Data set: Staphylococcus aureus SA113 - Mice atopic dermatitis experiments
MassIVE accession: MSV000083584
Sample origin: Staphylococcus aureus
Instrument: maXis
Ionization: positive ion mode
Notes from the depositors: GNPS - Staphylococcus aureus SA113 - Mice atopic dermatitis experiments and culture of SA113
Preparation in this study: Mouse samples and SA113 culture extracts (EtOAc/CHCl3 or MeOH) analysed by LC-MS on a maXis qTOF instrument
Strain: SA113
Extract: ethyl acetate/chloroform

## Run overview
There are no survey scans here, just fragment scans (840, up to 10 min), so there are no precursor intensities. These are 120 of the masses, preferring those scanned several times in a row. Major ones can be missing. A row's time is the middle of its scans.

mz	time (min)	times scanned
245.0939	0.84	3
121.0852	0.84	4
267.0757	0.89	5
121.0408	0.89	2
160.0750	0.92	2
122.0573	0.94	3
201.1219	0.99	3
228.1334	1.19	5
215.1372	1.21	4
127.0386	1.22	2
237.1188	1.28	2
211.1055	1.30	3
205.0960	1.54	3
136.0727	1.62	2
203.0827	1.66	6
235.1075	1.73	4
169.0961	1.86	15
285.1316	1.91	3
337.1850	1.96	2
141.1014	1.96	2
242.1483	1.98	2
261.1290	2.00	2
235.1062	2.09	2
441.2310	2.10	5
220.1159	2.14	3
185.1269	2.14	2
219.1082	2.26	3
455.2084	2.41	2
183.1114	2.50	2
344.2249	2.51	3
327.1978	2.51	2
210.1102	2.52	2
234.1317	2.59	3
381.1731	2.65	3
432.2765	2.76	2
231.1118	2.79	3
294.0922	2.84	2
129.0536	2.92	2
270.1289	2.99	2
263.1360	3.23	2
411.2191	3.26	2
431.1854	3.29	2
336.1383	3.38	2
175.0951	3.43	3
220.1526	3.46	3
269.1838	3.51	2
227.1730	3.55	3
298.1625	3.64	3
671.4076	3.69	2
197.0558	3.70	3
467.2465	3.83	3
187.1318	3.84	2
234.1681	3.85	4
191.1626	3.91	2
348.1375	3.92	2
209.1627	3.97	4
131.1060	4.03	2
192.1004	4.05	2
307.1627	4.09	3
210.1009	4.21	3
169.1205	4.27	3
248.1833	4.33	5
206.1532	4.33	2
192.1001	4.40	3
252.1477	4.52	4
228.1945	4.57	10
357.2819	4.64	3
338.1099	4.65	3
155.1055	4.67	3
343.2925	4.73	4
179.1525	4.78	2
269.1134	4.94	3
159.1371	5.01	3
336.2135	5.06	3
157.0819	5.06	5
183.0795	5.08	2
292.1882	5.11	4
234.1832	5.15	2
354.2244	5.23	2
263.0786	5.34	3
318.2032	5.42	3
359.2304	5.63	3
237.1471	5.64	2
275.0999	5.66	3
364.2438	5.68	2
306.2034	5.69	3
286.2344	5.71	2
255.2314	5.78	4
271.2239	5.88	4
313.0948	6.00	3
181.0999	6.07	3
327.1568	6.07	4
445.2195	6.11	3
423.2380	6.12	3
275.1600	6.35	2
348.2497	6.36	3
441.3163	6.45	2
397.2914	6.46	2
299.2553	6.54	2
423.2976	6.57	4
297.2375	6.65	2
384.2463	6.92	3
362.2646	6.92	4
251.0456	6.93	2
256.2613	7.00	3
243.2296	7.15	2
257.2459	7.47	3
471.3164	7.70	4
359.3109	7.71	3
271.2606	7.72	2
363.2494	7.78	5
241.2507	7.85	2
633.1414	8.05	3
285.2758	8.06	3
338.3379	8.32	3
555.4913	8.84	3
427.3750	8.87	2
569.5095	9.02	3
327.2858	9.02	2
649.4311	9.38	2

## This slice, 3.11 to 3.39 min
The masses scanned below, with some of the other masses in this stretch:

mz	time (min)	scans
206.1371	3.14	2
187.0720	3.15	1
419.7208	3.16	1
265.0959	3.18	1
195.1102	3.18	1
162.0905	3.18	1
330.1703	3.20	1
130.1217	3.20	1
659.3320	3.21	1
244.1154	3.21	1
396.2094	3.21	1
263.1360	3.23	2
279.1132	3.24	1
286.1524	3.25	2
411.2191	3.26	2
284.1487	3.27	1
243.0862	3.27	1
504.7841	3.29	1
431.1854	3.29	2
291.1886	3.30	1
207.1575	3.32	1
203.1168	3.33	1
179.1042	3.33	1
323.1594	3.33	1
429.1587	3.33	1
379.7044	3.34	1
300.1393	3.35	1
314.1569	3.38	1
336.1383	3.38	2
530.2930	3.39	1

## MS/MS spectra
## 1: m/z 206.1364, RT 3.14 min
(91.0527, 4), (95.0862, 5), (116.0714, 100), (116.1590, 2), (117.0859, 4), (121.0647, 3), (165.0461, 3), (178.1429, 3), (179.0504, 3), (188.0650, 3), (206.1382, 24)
Tentative composition C9H20NO4+.
Peaks: m/z 206.1382 C9H20NO4+ precursor; m/z 116.0714 C5H10NO2+; m/z 95.0862 C7H11+

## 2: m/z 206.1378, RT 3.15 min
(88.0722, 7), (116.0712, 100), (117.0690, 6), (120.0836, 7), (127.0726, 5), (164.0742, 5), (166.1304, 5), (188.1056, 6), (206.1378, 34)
Tentative composition C9H20NO4+.
Peaks: m/z 206.1378 C9H20NO4+ precursor; m/z 117.0690 C9H9+; m/z 116.0712 C5H10NO2+

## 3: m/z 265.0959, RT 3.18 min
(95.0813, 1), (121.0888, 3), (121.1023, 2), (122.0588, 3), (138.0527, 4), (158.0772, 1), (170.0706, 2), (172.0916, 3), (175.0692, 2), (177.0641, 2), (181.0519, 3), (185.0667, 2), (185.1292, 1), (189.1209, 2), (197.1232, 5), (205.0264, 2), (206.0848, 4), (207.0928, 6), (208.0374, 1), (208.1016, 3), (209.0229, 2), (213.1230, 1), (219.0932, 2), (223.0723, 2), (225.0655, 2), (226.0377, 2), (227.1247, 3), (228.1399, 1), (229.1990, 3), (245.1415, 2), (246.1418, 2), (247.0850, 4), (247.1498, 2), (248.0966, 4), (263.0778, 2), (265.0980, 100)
Tentative composition C16H13N2O2+.

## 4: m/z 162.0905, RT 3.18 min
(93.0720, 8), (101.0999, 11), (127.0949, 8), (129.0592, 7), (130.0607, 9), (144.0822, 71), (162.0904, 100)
C10H12NO+; most likely C10H11NO as [M+H]+. No structure assigned.
Structure candidates for C10H11NO [M+H]+, most likely first: C=c1ccccc1=C(O)C=NC: 14%; Indole-3-ethanol, OCCc1c[nH]c2ccccc12: 9%; 5-methyl-2-oxido-3,4-dihydroisoquinolin-2-ium, Cc1cccc2c1CC[N+]([O-])=C2: 5%; other: 72%
Peaks: m/z 162.0904 C10H12NO+ precursor; m/z 144.0822 C10H10N+

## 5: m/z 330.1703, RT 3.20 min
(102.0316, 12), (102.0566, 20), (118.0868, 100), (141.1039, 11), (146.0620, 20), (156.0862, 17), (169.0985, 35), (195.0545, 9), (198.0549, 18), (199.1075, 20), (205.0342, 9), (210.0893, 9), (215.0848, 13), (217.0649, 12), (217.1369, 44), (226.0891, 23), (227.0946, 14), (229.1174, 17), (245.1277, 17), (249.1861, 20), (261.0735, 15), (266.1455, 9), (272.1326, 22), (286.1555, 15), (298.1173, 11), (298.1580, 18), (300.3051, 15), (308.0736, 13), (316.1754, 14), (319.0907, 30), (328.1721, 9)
Low-mass fragments fit 141.1039 C7H13N2O+, 118.0868 C5H12NO2+, 102.0566 C4H8NO2+. Formula: undetermined. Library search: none.

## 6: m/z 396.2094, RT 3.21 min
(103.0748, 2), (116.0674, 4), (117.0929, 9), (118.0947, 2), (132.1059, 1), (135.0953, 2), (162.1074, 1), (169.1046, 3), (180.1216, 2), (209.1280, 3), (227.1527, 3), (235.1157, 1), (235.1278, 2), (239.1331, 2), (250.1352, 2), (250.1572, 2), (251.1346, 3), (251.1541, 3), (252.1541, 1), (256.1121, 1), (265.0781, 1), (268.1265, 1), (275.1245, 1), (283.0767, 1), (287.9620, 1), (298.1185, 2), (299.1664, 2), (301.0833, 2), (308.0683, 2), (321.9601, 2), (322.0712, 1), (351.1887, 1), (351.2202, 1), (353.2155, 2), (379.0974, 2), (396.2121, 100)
Mass differences fit C6H10O4 to 250.1572. Low-mass fragments fit 117.0929 C6H13O2+. Formula: undetermined. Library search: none.

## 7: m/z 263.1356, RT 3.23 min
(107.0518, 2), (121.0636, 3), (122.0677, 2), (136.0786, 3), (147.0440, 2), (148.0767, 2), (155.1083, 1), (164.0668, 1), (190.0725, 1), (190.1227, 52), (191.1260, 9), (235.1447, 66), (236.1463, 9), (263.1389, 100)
Mass differences fit CO to 235.1447. Candidate ion formulas, none certain: C14H19N2O3+ 0.22. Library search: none.

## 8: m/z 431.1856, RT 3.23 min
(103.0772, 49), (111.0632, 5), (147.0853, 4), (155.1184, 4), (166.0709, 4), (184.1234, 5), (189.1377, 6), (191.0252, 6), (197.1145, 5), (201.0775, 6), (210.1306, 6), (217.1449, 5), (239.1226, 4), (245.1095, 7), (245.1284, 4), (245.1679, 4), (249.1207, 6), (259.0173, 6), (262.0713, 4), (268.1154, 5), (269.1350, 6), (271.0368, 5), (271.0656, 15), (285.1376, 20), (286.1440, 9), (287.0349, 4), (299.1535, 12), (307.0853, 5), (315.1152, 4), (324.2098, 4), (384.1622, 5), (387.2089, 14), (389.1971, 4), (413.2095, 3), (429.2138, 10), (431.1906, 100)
Mass differences fit C6H10O5 to 269.1350. Low-mass fragments fit 103.0772 C5H11O2+. Formula: undetermined. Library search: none.

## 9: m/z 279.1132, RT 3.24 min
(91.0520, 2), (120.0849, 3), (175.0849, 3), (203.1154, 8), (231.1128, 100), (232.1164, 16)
C14H19N2O2S+; most likely C14H18N2O2S as [M+H]+. No structure assigned. Class: Carboxylic acids and derivatives.
Structure candidates for C14H18N2O2S [M+H]+, most likely first: 3-benzyl-6-(2-methylsulfanylethyl)piperazine-2,5-dione, CSCCC1NC(=O)C(Cc2ccccc2)NC1=O (in silico): 21%; other: 79%
Peaks: m/z 231.1128 C13H15N2O2+

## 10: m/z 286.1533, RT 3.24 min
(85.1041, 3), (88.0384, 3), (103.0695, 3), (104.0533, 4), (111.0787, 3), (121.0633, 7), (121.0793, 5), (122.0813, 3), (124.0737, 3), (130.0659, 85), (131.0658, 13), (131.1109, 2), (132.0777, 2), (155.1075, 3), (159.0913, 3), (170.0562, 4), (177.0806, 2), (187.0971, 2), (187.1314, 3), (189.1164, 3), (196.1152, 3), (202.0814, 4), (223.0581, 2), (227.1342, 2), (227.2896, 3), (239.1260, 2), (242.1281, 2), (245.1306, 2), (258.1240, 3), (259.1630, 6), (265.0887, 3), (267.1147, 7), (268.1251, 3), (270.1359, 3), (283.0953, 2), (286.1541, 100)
Tentative composition C16H20N3O2+. Class: Indoles and derivatives.
Peaks: m/z 286.1541 C16H20N3O2+ precursor; m/z 130.0659 C9H8N+; m/z 88.0384 C3H6NO2+

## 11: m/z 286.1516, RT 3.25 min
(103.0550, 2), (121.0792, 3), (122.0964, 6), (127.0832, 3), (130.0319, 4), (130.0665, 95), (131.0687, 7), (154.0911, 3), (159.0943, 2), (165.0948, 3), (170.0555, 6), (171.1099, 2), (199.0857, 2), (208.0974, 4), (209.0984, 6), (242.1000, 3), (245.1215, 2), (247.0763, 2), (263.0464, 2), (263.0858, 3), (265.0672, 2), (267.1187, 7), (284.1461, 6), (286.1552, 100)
Candidate ion formulas, none certain: C16H20N3O2+ 0.20. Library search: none.

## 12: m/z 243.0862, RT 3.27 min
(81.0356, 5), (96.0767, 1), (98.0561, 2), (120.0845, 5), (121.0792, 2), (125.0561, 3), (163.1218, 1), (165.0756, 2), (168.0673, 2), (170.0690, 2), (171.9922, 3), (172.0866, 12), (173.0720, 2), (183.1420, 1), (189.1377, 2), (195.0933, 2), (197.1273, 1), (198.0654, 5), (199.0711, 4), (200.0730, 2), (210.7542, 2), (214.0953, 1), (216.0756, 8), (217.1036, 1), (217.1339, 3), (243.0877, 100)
[M+H]+ of C12H10N4O2; best candidate, uncertain: lumichrome, Cc1cc2nc3[nH]c(=O)[nH]c(=O)c3nc2cc1C.

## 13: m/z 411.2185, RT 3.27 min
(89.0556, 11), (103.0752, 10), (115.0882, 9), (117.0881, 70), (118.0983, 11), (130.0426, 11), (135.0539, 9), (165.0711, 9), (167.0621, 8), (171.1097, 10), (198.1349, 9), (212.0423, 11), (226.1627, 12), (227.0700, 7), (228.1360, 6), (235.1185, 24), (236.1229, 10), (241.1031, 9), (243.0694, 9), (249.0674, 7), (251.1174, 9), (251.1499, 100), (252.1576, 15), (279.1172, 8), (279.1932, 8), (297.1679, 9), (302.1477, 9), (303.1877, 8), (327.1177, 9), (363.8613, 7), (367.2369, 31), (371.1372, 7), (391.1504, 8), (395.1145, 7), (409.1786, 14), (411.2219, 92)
Low-mass fragments fit 118.0983 C4H12N3O+, 115.0882 C5H11N2O+. Formula: undetermined. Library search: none.

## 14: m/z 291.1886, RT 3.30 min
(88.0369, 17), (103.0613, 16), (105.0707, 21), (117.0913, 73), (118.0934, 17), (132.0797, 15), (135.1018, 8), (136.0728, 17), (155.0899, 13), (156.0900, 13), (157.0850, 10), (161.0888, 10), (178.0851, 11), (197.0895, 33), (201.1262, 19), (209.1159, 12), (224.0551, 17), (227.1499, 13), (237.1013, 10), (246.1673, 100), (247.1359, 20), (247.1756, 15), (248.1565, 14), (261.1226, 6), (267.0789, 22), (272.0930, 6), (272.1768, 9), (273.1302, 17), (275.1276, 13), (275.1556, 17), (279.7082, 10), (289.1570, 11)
Low-mass fragments fit 135.1018 C6H15O3+, 105.0707 C8H9+. Formula: undetermined. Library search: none.

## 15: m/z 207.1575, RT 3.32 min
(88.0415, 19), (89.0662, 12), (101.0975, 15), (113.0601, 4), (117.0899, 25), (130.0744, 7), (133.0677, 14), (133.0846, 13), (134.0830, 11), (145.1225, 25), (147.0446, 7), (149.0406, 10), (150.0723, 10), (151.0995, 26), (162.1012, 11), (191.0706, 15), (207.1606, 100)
Mass differences fit C2H7N to 162.1012. Formula: undetermined. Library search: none.

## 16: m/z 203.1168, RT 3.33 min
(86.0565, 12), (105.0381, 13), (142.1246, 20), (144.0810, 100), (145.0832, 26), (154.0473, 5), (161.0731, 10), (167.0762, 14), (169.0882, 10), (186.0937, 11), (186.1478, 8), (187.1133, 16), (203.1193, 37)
[M+H]+ of C12H14N2O, probably N-Acetyltryptamine, CC(=O)NCCc1c[nH]c2ccccc12. Class: Indoles and derivatives.
Structure candidates for C12H14N2O [M+H]+, most likely first: N-Acetyltryptamine, CC(=O)NCCc1c[nH]c2ccccc12: 72%; other: 28%
Peaks: m/z 203.1193 C12H15N2O+ precursor; m/z 186.0937 C12H12NO+; m/z 144.0810 C10H10N+

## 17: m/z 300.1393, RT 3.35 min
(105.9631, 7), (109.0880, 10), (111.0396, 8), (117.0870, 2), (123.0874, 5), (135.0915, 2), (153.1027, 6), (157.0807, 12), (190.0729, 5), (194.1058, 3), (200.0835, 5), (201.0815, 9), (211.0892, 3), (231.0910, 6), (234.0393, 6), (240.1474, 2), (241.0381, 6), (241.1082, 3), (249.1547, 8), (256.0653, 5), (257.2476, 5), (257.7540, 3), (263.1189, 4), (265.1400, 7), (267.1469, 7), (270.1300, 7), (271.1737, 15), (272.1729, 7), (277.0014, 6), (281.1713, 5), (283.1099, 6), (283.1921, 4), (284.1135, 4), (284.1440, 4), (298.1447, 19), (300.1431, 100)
Tentative composition C12H23NNaO6+. Another ion of the same compound would help confirm this.

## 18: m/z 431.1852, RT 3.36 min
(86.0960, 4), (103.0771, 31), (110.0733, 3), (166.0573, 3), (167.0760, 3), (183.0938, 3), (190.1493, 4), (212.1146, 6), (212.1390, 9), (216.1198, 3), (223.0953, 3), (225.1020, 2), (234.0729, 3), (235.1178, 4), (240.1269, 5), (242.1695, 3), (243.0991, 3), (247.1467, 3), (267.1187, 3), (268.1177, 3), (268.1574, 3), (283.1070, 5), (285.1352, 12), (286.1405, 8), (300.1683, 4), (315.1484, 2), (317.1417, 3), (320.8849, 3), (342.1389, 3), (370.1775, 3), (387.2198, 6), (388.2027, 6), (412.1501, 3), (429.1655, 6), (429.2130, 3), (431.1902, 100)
Low-mass fragments fit 103.0771 C5H11O2+, 86.0960 C5H12N+. Formula: undetermined. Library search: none.

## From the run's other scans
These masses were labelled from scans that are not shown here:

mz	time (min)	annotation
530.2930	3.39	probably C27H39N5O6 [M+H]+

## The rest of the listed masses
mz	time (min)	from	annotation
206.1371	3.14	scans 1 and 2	tentatively C9H20NO4+
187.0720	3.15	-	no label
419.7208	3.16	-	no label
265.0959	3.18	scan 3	tentatively C16H13N2O2+
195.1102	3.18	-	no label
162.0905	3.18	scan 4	probably C10H11NO [M+H]+
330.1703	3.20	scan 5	no label
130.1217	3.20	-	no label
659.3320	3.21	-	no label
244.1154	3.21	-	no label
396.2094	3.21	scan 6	no label
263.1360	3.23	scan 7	no label
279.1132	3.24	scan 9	probably C14H18N2O2S [M+H]+
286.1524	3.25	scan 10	tentatively C16H20N3O2+
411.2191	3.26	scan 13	no label
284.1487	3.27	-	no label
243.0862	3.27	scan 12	tentatively lumichrome, C12H10N4O2 [M+H]+
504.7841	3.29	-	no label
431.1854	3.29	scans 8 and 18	no label
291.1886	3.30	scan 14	no label
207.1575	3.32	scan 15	no label
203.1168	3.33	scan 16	likely N-Acetyltryptamine, C12H14N2O [M+H]+
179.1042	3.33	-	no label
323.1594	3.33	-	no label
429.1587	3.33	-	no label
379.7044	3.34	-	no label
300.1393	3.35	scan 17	tentatively C12H23NNaO6+
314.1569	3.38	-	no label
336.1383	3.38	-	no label